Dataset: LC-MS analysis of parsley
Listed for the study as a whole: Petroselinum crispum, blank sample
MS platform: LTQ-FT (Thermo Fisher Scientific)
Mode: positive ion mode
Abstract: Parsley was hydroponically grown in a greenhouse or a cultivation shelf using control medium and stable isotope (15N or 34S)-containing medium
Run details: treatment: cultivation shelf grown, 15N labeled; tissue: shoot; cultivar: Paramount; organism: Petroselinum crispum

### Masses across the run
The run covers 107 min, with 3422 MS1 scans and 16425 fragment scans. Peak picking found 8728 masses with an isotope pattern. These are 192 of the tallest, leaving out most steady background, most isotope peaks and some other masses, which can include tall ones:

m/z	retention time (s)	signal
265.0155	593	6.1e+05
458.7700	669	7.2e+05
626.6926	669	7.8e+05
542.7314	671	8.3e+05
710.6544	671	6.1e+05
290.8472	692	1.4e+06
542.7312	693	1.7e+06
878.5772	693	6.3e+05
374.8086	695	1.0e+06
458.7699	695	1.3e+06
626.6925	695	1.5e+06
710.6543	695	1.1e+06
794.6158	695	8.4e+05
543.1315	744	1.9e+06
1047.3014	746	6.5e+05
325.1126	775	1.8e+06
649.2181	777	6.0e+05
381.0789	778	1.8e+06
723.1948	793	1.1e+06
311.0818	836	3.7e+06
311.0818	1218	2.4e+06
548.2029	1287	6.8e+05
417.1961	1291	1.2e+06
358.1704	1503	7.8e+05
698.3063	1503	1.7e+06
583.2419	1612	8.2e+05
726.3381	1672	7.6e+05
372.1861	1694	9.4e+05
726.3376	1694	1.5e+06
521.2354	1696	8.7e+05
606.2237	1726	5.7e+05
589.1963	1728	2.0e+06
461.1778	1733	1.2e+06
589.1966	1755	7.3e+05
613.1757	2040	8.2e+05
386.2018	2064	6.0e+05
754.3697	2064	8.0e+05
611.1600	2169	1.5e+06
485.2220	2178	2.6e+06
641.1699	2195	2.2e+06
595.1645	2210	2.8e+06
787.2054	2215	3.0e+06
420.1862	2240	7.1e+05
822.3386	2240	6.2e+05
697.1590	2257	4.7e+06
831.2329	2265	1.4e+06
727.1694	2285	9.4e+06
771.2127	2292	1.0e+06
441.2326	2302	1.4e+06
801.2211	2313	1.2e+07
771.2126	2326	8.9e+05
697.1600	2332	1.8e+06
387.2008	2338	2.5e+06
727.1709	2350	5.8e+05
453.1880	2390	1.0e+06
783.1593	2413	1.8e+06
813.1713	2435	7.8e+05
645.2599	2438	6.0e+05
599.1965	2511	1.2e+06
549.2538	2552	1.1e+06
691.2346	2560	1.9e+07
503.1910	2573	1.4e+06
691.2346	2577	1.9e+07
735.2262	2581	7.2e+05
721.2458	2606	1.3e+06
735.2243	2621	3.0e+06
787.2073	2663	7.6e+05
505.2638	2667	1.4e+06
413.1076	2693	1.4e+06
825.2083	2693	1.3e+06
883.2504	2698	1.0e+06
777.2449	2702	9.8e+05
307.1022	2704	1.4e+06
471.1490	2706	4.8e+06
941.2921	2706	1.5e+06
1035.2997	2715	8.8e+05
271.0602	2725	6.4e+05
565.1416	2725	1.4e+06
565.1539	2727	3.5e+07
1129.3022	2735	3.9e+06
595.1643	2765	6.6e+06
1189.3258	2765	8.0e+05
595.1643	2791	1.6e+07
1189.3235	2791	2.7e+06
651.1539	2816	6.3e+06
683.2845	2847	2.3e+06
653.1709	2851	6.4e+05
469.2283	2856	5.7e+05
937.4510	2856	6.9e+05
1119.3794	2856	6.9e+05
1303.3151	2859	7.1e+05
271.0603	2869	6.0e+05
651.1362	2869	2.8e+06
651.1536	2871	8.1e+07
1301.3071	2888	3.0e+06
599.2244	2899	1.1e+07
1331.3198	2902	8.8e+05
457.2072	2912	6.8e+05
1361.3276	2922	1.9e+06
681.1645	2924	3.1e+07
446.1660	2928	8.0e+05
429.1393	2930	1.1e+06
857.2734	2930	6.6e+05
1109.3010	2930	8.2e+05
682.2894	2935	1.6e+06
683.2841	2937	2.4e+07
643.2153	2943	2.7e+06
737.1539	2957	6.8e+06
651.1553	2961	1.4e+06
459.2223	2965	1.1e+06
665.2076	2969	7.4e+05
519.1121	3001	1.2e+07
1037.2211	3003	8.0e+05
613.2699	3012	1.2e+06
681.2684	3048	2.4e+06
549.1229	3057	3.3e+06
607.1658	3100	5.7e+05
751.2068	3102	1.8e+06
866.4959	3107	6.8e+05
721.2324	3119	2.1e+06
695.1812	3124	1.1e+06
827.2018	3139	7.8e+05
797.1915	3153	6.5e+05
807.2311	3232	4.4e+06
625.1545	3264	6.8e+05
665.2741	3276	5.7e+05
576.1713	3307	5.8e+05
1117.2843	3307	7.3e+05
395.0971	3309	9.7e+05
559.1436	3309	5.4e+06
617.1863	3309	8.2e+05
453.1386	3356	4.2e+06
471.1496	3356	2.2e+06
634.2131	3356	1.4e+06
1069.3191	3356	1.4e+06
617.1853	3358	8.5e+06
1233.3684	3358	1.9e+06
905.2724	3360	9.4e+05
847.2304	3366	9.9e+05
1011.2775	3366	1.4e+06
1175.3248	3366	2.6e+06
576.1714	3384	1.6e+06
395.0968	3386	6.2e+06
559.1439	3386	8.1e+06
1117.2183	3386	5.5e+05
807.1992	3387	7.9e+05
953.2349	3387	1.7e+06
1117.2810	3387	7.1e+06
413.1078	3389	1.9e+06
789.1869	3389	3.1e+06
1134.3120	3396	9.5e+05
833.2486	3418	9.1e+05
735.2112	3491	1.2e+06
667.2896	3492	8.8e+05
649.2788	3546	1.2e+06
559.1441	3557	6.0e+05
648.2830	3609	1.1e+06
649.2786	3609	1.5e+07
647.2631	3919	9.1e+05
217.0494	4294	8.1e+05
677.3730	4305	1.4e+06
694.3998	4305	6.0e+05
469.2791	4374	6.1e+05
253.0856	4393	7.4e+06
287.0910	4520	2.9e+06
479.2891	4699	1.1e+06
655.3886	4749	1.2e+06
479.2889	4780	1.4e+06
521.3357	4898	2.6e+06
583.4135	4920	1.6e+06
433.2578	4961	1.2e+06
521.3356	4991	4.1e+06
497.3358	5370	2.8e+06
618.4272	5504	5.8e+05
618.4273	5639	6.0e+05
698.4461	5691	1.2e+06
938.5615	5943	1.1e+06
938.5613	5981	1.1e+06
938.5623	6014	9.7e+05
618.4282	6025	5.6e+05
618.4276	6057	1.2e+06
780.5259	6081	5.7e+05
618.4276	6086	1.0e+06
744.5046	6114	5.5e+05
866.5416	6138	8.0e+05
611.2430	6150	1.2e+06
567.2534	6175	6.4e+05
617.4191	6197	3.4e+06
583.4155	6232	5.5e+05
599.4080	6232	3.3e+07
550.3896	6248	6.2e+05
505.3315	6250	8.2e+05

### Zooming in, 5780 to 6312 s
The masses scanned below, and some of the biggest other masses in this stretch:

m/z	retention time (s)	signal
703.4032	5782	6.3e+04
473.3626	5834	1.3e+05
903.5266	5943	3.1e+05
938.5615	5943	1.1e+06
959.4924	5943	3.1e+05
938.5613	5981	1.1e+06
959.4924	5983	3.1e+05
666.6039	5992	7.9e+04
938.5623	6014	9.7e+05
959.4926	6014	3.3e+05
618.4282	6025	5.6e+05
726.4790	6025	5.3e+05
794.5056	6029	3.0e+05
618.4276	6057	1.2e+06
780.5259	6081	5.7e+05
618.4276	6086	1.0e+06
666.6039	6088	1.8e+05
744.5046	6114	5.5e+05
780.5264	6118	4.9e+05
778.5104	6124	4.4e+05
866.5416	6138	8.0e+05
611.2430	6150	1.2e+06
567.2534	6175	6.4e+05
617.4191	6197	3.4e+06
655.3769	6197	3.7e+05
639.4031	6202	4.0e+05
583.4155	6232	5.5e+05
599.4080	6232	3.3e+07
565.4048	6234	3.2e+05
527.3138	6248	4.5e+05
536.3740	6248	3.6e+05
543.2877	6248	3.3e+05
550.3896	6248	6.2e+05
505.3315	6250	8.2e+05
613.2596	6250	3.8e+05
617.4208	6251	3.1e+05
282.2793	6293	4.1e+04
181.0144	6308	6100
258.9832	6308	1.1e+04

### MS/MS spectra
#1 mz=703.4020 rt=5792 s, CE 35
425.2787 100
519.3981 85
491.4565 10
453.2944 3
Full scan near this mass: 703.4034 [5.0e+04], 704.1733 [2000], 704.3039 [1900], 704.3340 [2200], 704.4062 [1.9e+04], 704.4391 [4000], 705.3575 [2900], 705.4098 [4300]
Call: Ranked ion formulas (unconfirmed): C34H59N2O13+ 0.11.

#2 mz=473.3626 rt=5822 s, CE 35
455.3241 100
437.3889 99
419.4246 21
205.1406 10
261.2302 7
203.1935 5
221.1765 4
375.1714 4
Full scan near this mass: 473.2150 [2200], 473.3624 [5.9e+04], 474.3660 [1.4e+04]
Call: Ion formula probably C30H49O4+. This scan alone may not settle the call. Some main peaks are unassigned, so the spectrum may be mixed.

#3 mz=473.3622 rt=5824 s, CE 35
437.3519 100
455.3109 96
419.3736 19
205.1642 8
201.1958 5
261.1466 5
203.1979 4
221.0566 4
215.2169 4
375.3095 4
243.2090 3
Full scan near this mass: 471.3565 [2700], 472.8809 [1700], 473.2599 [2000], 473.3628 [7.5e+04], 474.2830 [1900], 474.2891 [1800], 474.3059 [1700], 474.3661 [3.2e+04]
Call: Ion formula probably C30H49O4+. Some main peaks are unassigned, so the spectrum may be mixed.

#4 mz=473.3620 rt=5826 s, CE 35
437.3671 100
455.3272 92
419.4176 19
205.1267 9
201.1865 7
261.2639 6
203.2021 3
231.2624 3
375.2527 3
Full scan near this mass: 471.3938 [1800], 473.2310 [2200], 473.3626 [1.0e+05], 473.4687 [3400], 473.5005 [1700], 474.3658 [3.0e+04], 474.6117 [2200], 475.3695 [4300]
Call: Ion formula probably C30H49O4+. Some main peaks are unassigned, so the spectrum may be mixed.

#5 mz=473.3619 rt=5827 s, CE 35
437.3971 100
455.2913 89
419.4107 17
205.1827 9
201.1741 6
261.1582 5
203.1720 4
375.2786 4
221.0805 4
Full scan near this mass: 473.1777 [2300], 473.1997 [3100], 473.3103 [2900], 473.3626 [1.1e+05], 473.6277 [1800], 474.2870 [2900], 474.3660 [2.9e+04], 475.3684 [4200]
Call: Ion formula probably C30H49O4+. This scan alone may not settle the call. Some main peaks are unassigned, so the spectrum may be mixed.

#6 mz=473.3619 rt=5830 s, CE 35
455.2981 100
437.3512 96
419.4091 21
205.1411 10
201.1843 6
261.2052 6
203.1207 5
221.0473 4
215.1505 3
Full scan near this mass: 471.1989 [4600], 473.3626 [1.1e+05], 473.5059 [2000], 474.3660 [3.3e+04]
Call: Ion formula probably C30H49O4+. Some main peaks are unassigned, so the spectrum may be mixed.

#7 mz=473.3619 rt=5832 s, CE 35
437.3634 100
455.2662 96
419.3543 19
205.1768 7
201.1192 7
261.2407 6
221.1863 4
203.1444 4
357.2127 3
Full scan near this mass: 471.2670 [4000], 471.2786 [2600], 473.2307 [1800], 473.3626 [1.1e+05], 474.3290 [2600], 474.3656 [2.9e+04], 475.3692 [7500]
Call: Ion formula probably C30H49O4+.

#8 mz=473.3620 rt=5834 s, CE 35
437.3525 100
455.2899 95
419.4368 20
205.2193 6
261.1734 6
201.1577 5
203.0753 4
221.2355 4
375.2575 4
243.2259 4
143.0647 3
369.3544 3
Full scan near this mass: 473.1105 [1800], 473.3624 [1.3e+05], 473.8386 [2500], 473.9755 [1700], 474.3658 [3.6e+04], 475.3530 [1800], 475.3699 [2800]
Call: Ion formula probably C30H49O4+. This scan alone may not settle the call. Some main peaks are unassigned, so the spectrum may be mixed.

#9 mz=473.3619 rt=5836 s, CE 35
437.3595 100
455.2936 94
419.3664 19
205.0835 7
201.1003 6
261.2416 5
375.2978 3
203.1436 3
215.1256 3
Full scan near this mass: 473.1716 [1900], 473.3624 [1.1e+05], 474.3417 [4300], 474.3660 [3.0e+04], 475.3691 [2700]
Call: Ion formula probably C30H49O4+. This scan alone may not settle the call. Some main peaks are unassigned, so the spectrum may be mixed.

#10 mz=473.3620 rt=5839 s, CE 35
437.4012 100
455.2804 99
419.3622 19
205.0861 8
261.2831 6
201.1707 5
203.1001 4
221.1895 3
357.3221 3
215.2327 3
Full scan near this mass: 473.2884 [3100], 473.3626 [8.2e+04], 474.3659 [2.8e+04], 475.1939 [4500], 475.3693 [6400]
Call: Ion formula probably C30H49O4+. Some main peaks are unassigned, so the spectrum may be mixed.

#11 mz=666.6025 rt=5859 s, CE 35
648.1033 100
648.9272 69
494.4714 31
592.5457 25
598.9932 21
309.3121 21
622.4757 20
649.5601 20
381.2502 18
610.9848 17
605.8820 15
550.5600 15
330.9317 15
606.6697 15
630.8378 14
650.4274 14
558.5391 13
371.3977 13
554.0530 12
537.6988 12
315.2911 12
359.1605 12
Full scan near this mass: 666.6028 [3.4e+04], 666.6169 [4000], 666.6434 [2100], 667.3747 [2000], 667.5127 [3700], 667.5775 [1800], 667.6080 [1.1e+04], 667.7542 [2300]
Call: Ion formula probably C41H80NO5+. This scan alone may not settle the call. Some main peaks are unassigned, so the spectrum may be mixed.

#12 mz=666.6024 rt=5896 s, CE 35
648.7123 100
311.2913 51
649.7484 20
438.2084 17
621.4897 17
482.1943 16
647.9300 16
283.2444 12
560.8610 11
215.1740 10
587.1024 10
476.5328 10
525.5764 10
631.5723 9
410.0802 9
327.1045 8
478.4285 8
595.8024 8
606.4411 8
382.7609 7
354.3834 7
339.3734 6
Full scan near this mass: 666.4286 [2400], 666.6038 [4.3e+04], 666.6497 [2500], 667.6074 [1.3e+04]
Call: Ion formula probably C41H80NO5+. Some main peaks are unassigned, so the spectrum may be mixed.

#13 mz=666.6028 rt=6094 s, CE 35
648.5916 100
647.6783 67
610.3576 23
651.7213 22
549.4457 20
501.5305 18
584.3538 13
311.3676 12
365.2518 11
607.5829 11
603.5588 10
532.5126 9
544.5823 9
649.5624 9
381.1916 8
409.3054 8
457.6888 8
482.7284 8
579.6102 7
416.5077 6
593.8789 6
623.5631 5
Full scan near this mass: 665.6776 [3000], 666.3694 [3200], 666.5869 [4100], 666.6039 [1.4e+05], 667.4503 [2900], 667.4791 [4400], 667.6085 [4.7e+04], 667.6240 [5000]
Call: A weak lead: Cer 41:2;O4, C41H79NO5, [M+H]+. Some main peaks are unassigned, so the spectrum may be mixed.

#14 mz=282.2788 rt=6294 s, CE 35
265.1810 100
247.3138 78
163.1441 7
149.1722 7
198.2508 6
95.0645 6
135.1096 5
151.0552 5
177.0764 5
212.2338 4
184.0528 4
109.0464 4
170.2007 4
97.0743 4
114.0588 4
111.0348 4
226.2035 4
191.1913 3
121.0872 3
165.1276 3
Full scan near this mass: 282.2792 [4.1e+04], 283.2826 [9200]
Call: Ion formula probably C18H36NO+. Some main peaks are unassigned, so the spectrum may be mixed.

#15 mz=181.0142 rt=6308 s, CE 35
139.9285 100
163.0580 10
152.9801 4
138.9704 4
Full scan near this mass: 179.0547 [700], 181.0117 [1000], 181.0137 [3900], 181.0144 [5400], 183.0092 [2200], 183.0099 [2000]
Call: Reads as inorganic or metal-containing ion.

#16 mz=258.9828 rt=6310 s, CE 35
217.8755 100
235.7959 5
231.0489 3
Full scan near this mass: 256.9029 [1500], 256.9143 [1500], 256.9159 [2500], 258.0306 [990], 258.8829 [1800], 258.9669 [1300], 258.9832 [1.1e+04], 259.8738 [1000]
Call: Ion formula probably C7H8BrN4O2+. Some main peaks are unassigned, so the spectrum may be mixed.

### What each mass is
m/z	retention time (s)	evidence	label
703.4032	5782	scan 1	not assigned
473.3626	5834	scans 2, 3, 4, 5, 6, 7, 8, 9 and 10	tentatively C30H49O4+ (the spectrum may be mixed)
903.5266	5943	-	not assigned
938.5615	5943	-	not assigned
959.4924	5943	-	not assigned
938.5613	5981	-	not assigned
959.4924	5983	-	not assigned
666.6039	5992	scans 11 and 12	tentatively C41H80NO5+ (the spectrum may be mixed)
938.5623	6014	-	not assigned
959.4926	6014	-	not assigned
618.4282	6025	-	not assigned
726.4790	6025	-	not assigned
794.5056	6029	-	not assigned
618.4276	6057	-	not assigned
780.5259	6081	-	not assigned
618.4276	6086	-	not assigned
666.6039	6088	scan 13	tentatively Cer 41:2;O4, C41H79NO5 [M+H]+ (the spectrum may be mixed)
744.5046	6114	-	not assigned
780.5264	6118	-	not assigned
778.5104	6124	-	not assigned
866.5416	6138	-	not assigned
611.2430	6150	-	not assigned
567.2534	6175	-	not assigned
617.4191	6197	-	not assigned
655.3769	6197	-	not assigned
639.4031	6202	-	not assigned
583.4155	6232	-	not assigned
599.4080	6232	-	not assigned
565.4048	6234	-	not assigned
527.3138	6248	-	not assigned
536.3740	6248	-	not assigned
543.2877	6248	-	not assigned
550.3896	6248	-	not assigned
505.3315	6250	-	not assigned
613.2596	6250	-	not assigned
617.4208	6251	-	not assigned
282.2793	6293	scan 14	tentatively C18H36NO+ (the spectrum may be mixed)
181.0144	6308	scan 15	probably an inorganic or metal-containing ion
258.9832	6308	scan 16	tentatively C7H8BrN4O2+ (the spectrum may be mixed)